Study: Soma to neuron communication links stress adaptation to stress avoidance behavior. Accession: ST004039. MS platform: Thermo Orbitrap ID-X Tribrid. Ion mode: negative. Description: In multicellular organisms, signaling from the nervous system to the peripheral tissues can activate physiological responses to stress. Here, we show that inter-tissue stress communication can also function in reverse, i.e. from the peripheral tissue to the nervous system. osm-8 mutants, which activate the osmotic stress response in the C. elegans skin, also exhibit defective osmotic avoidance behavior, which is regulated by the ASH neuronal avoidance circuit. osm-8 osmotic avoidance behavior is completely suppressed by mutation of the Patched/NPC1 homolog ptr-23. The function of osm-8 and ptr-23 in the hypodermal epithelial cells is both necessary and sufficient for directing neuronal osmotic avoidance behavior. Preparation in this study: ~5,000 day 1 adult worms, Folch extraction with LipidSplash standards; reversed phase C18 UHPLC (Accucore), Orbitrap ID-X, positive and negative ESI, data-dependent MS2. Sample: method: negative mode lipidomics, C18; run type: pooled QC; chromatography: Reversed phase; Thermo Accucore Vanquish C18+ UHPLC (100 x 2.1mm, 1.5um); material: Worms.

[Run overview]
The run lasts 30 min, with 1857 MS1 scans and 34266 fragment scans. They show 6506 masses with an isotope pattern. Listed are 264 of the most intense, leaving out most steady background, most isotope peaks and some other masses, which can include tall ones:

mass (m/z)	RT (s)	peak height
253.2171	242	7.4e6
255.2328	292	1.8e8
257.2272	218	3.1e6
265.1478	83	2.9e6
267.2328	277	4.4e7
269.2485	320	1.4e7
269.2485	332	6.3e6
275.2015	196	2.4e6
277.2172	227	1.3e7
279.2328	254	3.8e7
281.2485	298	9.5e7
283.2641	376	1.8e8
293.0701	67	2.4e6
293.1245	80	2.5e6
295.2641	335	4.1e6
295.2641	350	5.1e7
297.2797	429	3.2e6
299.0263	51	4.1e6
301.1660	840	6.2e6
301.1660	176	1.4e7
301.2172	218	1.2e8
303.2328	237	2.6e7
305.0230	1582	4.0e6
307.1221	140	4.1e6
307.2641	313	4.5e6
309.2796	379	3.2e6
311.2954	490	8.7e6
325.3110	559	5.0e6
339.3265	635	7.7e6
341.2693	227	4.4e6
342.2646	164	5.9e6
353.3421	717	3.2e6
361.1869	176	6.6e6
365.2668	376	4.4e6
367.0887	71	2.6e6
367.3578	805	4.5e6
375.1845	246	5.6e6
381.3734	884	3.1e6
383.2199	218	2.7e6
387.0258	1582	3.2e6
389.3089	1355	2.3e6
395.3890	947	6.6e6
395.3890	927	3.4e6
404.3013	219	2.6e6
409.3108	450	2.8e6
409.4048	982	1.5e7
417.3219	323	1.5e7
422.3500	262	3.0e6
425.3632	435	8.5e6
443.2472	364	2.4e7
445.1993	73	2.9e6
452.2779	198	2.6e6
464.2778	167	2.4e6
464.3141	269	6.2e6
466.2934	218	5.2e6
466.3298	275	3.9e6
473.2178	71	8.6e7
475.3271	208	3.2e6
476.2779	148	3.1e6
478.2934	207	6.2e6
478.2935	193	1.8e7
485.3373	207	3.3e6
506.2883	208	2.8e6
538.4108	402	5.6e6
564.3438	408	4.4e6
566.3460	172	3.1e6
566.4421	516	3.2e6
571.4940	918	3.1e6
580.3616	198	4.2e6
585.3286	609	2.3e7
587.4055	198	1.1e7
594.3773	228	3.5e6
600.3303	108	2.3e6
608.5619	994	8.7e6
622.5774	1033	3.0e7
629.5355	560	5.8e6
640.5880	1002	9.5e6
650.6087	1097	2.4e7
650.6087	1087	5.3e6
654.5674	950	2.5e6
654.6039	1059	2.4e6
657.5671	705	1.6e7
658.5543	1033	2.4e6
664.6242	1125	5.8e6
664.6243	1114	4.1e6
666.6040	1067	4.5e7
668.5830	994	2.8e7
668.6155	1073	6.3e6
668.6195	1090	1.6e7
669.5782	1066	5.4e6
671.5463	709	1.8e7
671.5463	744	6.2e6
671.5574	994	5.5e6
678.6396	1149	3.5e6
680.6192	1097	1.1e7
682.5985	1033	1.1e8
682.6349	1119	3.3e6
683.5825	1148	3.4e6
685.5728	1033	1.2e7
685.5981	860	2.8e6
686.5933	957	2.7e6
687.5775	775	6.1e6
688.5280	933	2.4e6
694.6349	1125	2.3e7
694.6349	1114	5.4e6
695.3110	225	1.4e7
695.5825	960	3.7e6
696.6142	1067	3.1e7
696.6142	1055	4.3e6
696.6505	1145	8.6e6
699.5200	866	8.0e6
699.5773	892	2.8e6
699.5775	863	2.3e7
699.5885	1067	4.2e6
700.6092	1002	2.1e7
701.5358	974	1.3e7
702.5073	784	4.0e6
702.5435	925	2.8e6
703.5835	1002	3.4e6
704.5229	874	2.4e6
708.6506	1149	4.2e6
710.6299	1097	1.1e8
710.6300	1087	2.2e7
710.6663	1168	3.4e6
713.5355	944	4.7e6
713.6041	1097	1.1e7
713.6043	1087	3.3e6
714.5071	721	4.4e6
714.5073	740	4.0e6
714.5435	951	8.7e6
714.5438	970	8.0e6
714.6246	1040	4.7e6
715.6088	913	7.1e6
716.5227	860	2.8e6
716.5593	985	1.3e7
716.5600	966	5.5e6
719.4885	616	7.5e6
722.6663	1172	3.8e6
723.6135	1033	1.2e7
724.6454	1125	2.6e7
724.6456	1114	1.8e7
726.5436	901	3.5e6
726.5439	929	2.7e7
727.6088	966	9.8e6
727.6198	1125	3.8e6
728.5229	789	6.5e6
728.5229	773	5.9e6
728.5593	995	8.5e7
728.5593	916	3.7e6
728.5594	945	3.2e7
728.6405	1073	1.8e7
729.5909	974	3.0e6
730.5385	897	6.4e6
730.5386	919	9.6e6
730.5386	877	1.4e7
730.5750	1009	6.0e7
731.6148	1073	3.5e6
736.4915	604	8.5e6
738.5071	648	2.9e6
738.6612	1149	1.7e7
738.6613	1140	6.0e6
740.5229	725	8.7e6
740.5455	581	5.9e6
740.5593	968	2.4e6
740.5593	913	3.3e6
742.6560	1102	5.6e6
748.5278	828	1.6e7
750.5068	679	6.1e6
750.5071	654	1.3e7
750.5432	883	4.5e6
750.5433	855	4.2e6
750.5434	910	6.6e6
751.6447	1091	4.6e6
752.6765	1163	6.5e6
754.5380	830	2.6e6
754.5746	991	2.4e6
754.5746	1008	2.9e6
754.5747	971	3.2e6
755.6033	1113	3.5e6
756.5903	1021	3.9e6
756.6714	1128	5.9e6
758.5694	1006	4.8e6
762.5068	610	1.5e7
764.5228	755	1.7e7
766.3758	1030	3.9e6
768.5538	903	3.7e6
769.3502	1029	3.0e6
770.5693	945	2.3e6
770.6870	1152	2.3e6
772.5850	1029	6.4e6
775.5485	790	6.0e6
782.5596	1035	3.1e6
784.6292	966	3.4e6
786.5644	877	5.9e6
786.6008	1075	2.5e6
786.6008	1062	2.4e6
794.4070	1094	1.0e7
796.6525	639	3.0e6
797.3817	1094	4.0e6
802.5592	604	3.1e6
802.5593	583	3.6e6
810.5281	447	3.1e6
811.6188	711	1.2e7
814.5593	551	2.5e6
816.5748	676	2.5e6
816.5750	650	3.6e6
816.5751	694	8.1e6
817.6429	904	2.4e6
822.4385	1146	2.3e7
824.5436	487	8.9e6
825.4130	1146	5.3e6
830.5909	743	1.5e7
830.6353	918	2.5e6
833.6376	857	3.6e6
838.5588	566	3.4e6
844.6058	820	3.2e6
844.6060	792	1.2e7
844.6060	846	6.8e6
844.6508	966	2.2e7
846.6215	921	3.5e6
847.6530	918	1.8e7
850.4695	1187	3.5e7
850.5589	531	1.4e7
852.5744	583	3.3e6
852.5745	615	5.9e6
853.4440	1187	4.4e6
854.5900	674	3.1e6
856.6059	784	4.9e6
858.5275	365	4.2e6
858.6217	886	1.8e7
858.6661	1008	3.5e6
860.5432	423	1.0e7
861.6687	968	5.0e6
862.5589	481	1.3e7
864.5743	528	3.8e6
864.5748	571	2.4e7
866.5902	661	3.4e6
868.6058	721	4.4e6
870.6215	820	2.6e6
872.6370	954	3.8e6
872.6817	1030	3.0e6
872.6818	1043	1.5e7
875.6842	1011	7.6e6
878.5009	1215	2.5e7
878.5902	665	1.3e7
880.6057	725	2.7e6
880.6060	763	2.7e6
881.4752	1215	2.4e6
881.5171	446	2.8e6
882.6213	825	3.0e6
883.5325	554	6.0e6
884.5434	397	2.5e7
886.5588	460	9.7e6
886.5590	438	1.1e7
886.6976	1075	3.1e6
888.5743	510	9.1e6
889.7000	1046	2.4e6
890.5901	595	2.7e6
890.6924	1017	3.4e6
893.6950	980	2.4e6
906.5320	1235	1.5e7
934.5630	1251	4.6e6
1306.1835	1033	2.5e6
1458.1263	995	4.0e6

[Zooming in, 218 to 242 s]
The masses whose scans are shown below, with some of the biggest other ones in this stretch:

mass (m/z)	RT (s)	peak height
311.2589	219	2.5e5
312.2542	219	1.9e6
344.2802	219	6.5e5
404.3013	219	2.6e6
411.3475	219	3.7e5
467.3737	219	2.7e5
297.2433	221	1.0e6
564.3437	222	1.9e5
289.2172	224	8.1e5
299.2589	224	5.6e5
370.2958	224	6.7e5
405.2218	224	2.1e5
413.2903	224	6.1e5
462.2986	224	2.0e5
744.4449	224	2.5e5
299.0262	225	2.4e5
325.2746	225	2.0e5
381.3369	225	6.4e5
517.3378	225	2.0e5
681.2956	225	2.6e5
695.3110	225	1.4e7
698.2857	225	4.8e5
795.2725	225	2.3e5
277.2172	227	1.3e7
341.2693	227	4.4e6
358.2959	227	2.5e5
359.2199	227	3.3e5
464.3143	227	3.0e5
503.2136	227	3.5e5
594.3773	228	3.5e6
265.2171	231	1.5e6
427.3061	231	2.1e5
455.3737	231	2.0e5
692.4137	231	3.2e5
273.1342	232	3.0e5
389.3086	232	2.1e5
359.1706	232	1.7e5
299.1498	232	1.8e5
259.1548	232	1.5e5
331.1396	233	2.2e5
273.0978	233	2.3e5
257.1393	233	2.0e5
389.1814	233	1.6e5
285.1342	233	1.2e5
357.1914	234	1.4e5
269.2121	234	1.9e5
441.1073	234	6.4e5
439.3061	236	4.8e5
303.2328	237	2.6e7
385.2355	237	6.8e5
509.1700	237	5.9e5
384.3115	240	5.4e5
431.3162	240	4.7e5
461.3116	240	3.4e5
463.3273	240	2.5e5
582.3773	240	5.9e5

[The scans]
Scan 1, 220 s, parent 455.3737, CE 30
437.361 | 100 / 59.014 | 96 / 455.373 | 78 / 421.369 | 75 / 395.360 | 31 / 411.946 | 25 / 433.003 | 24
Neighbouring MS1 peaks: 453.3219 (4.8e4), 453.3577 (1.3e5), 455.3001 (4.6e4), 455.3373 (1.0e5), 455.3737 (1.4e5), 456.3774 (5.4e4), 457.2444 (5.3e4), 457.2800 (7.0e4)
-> Ion C27H51O5-, likely [M-H]- of C27H52O5; structure open. The spectrum may be mixed.

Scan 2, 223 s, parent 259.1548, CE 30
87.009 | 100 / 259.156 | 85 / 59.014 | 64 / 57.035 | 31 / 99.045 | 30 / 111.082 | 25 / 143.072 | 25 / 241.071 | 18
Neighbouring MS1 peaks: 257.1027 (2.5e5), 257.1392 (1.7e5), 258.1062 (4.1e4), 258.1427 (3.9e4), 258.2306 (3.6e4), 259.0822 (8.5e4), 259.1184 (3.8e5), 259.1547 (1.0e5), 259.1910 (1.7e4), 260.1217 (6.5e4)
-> The ion is C13H23O5-.
Annotated peaks: 259.156: C13H23O5- (precursor) | 143.072: C7H11O3- | 111.082: C7H11O- | 99.045: C5H7O2- | 87.009: C3H3O3- | 59.014: C2H3O2- | 57.035: C3H5O-

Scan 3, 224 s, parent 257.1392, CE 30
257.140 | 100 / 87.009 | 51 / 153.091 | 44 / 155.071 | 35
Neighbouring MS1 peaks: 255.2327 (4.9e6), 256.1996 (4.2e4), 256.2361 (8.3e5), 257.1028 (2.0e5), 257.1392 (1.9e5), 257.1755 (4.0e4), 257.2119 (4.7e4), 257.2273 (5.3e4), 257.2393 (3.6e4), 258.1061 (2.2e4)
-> The ion is C13H21O5-.
Annotated peaks: 257.140: C13H21O5- (precursor) | 155.071: C8H11O3- | 153.091: C9H13O2- | 87.009: C3H3O3-

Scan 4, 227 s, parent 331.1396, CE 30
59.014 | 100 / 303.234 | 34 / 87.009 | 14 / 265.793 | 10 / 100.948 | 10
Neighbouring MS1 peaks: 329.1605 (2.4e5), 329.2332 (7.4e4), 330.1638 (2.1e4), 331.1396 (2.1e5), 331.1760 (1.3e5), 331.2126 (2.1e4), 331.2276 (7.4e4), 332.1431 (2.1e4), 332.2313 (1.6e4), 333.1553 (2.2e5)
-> The ion is C15H23O8-.
Annotated peaks: 87.009: C3H3O3- | 59.014: C2H3O2-

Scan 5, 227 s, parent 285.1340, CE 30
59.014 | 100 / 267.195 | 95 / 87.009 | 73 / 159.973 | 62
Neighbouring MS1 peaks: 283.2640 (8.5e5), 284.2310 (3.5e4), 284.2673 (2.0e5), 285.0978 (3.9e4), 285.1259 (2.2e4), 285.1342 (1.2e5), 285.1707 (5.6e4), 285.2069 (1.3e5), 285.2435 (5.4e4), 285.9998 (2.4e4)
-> The ion is C14H21O6-.
Annotated peaks: 87.009: C3H3O3- | 59.014: C2H3O2-

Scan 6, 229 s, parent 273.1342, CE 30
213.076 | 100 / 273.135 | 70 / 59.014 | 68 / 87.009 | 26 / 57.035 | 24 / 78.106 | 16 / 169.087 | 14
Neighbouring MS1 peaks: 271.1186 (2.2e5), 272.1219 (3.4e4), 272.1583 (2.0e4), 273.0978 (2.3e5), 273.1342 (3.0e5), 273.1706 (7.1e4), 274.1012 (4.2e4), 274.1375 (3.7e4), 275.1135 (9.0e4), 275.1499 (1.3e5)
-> The ion is C13H21O6-.
Annotated peaks: 273.135: C13H21O6- (precursor) | 213.076: C10H13O5- | 169.087: C9H13O3- | 87.009: C3H3O3- | 59.014: C2H3O2- | 57.035: C3H5O-

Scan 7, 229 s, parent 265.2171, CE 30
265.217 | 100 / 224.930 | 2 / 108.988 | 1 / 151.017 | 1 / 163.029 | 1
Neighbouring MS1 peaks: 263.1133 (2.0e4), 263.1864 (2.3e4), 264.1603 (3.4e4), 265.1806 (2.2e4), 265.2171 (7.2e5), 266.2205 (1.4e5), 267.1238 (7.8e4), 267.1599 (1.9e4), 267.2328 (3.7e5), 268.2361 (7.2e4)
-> The ion is C17H29O2-. A better scan would help confirm this.

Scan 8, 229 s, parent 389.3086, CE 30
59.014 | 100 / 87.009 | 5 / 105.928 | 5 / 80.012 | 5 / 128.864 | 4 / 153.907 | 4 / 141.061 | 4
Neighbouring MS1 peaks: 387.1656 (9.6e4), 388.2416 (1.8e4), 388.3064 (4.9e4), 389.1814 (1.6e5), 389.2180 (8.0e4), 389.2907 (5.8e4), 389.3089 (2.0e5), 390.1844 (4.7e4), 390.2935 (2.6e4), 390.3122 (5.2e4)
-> The ion is C21H42NO5-. The selected precursor is its M+1 isotope peak. The spectrum may be mixed.

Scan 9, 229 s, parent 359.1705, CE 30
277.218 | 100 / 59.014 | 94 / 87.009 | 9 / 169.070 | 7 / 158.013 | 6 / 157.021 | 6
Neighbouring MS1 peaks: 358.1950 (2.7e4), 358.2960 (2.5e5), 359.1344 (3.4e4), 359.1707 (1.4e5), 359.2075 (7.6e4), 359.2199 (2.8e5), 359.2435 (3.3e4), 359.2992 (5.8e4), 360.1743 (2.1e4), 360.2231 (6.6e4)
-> The ion is C17H27O8-. A better scan would help confirm this. Some main peaks are unassigned, so the spectrum may be mixed. The spectrum may be mixed.

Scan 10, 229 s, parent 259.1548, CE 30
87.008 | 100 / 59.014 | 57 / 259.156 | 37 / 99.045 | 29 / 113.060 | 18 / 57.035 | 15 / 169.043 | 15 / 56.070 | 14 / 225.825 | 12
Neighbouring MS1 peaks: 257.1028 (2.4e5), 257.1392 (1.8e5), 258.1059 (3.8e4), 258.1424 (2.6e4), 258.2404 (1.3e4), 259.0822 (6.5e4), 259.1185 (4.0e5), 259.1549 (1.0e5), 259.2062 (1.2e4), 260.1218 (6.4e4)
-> The ion is C13H23O5-.
Annotated peaks: 259.156: C13H23O5- (precursor) | 113.060: C6H9O2- | 99.045: C5H7O2- | 87.008: C3H3O3- | 59.014: C2H3O2- | 57.035: C3H5O-

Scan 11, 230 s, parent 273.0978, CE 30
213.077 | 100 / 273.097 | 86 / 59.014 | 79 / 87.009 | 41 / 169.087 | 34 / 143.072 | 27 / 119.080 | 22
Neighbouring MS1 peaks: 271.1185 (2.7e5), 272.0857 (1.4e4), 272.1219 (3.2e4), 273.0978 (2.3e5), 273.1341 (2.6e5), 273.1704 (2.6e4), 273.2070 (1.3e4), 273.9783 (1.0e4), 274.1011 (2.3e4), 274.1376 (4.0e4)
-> The ion is C12H17O7-.
Annotated peaks: 273.097: C12H17O7- (precursor) | 213.077: C10H13O5- | 169.087: C9H13O3- | 143.072: C7H11O3- | 87.009: C3H3O3- | 59.014: C2H3O2-

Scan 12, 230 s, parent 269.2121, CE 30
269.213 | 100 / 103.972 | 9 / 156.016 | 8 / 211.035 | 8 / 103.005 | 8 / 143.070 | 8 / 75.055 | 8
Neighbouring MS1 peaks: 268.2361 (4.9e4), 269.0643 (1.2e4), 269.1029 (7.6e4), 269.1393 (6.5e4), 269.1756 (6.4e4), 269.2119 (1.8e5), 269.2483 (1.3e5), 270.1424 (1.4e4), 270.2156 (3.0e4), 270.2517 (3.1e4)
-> Ion formula probably C16H29O3-. A better scan would help confirm this. The spectrum may be mixed.

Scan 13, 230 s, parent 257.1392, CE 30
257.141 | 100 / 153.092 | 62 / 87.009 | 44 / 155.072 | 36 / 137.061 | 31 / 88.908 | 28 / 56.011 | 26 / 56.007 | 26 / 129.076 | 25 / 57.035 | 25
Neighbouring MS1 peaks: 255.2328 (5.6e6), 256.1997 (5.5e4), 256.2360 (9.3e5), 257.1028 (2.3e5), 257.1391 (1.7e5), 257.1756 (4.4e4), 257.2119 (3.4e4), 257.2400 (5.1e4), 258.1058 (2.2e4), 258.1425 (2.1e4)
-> The ion is C13H21O5-. A better scan would help confirm this. The spectrum may be mixed.
Annotated peaks: 257.141: C13H21O5- (precursor) | 153.092: C9H13O2- | 137.061: C8H9O2- | 87.009: C3H3O3- | 57.035: C3H5O-
Structure candidates for C13H22O5 [M-H]-, most likely first: 1-(4-oxopentoxy)-5-(2-oxopropoxy)pentan-2-one, CC(=O)CCCOCC(=O)CCCOCC(C)=O, p=0.04 | CC1=CC(=O)CC(C)(C)C1(O)C(O)C(O)C(C)O, p=0.03 | not listed, p=0.93

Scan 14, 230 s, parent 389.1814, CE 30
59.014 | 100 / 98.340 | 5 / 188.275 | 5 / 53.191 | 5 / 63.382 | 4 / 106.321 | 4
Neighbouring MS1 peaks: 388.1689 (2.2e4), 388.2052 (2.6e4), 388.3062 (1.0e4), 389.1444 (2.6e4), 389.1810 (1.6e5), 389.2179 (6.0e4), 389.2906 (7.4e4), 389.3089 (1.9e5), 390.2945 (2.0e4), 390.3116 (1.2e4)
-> The ion is C18H29O9-. A better scan would help confirm this. The spectrum may be mixed.
Annotated peaks: 59.014: C2H3O2-

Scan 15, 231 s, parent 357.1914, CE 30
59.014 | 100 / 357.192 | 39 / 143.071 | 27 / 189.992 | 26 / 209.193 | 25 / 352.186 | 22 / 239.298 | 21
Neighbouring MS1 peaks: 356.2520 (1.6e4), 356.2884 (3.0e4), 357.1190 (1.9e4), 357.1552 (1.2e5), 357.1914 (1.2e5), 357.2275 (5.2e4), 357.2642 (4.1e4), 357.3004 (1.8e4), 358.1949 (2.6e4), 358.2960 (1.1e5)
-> Ion formula probably C18H29O7-. The spectrum may be mixed.
Annotated peaks: 357.192: C18H29O7- (precursor) | 143.071: C7H11O3- | 59.014: C2H3O2-

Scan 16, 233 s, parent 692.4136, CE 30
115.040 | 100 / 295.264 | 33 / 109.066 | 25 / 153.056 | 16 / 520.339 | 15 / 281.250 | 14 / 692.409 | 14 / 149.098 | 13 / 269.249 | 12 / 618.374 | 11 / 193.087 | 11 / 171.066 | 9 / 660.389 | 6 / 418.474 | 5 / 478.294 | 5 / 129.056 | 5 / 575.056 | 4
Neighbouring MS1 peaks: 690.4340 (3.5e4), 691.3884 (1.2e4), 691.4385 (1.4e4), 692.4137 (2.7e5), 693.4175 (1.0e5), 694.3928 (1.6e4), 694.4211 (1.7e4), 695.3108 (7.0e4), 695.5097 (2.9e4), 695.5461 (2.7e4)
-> The ion is best explained as C34H63NO11P-.
Annotated peaks: 692.409: C34H63NO11P- (precursor) | 660.389: C33H59NO10P- | 520.339: C26H51NO7P- | 478.294: C23H45NO7P- | 295.264: C19H35O2- | 281.250: C18H33O2- | 269.249: C17H33O2- | 193.087: C11H13O3- | 171.066: C8H11O4- | 153.056: C8H9O3- | 149.098: C10H13O- | 129.056: C6H9O3- | 115.040: C5H7O3- | 109.066: C7H9O-

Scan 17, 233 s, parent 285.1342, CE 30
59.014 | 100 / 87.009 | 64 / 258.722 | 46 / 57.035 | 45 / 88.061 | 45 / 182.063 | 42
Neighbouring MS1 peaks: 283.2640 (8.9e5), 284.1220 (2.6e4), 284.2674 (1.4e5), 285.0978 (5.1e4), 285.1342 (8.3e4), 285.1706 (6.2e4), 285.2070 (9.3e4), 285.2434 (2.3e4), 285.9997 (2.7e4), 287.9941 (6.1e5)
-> Ion formula probably C14H21O6-. The spectrum may be mixed.
Annotated peaks: 87.009: C3H3O3- | 59.014: C2H3O2- | 57.035: C3H5O-

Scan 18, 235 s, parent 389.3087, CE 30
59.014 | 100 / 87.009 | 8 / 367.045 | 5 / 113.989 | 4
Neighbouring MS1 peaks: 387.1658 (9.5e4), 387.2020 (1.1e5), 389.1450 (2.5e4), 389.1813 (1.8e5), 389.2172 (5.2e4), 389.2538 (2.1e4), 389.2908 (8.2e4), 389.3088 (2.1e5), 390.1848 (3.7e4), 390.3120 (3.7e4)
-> The ion is C21H42NO5-. The selected precursor is its M+1 isotope peak. The spectrum may be mixed.

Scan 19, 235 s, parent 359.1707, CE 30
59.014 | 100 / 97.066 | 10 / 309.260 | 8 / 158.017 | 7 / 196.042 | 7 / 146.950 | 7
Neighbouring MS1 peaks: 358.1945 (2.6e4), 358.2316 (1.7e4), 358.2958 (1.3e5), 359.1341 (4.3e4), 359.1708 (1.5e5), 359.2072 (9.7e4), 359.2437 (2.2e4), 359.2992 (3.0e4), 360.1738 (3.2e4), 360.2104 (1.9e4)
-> Ion formula probably C17H27O8-. The spectrum may be mixed.
Annotated peaks: 97.066: C6H9O- | 59.014: C2H3O2-

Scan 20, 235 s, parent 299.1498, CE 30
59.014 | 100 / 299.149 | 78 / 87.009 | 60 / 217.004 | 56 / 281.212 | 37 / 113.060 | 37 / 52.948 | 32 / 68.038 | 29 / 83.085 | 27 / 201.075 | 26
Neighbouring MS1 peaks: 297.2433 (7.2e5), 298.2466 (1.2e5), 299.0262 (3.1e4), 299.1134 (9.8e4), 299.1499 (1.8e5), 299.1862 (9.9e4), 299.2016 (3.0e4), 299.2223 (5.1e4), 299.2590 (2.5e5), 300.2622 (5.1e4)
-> Ion formula probably C15H23O6-. This ion alone may not settle the call. The spectrum may be mixed.

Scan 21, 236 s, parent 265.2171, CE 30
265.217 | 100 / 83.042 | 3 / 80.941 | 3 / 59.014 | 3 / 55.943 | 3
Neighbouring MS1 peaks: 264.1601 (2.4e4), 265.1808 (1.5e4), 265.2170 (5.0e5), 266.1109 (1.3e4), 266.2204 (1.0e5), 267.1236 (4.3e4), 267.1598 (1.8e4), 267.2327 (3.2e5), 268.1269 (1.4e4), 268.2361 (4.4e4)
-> The ion is C17H29O2-. A better scan would help confirm this.

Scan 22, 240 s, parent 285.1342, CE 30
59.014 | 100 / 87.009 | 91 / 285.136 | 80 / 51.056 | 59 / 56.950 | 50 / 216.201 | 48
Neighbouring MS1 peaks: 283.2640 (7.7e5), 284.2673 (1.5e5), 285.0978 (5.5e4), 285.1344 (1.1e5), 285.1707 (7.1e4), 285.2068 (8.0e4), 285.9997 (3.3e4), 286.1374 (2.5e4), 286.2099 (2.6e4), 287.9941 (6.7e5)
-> Ion formula probably C14H21O6-. The spectrum may be mixed.
Annotated peaks: 285.136: C14H21O6- (precursor) | 87.009: C3H3O3- | 59.014: C2H3O2-

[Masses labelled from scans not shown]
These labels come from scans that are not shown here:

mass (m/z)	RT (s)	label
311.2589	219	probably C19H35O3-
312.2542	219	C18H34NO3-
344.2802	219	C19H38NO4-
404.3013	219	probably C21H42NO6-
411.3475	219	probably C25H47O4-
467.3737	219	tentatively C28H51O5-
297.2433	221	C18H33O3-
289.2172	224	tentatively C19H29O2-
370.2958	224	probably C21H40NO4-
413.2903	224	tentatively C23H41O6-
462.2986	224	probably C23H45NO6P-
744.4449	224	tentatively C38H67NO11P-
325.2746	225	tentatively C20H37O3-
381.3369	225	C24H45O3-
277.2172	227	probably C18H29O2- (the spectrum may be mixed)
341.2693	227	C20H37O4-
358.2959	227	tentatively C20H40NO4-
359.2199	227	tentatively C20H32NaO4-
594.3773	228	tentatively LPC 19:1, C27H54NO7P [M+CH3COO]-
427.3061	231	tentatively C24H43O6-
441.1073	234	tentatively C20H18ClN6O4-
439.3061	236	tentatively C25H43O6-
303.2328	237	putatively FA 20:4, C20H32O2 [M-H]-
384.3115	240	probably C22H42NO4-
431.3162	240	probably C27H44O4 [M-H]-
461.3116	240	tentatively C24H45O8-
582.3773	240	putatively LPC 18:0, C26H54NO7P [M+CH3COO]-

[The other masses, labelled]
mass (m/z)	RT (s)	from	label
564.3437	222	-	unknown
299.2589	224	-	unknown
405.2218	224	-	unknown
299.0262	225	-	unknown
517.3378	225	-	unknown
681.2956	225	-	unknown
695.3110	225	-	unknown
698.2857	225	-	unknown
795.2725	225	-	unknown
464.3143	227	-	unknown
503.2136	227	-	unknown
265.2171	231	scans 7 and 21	probably C17H29O2-
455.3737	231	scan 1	probably C27H52O5 [M-H]- (the spectrum may be mixed)
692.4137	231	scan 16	C34H63NO11P-
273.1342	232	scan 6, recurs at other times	C13H21O6- (perhaps background, or a peak's tail)
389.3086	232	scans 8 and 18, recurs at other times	perhaps an isotope peak of C21H42NO5- (perhaps background, or a peak's tail)
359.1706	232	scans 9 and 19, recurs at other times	probably C17H27O8- (the spectrum may be mixed) (perhaps background, or a peak's tail)
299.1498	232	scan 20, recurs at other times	tentatively C15H23O6- (the spectrum may be mixed) (perhaps background, or a peak's tail)
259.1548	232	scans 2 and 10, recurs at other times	C13H23O5- (perhaps background, or a peak's tail)
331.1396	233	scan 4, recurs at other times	C15H23O8- (perhaps background, or a peak's tail)
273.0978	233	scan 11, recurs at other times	C12H17O7- (perhaps background, or a peak's tail)
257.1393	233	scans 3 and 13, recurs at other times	C13H21O5- (perhaps background, or a peak's tail)
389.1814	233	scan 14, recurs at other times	probably C18H29O9- (the spectrum may be mixed) (perhaps background, or a peak's tail)
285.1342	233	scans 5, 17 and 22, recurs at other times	C14H21O6- (perhaps background, or a peak's tail)
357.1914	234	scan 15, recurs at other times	tentatively C18H29O7- (the spectrum may be mixed) (perhaps background, or a peak's tail)
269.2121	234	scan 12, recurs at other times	tentatively C16H29O3- (the spectrum may be mixed) (perhaps background, or a peak's tail)
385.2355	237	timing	probably [M-H+CH3COONa]- of the molecule that gives 303.2328 (putatively FA 20:4)
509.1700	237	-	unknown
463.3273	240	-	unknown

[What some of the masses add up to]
- At 237 s, 2 masses probably come from one molecule, putatively FA 20:4 (C20H32O2): 303.2328 [M-H]- and 385.2355 [M-H+CH3COONa]-.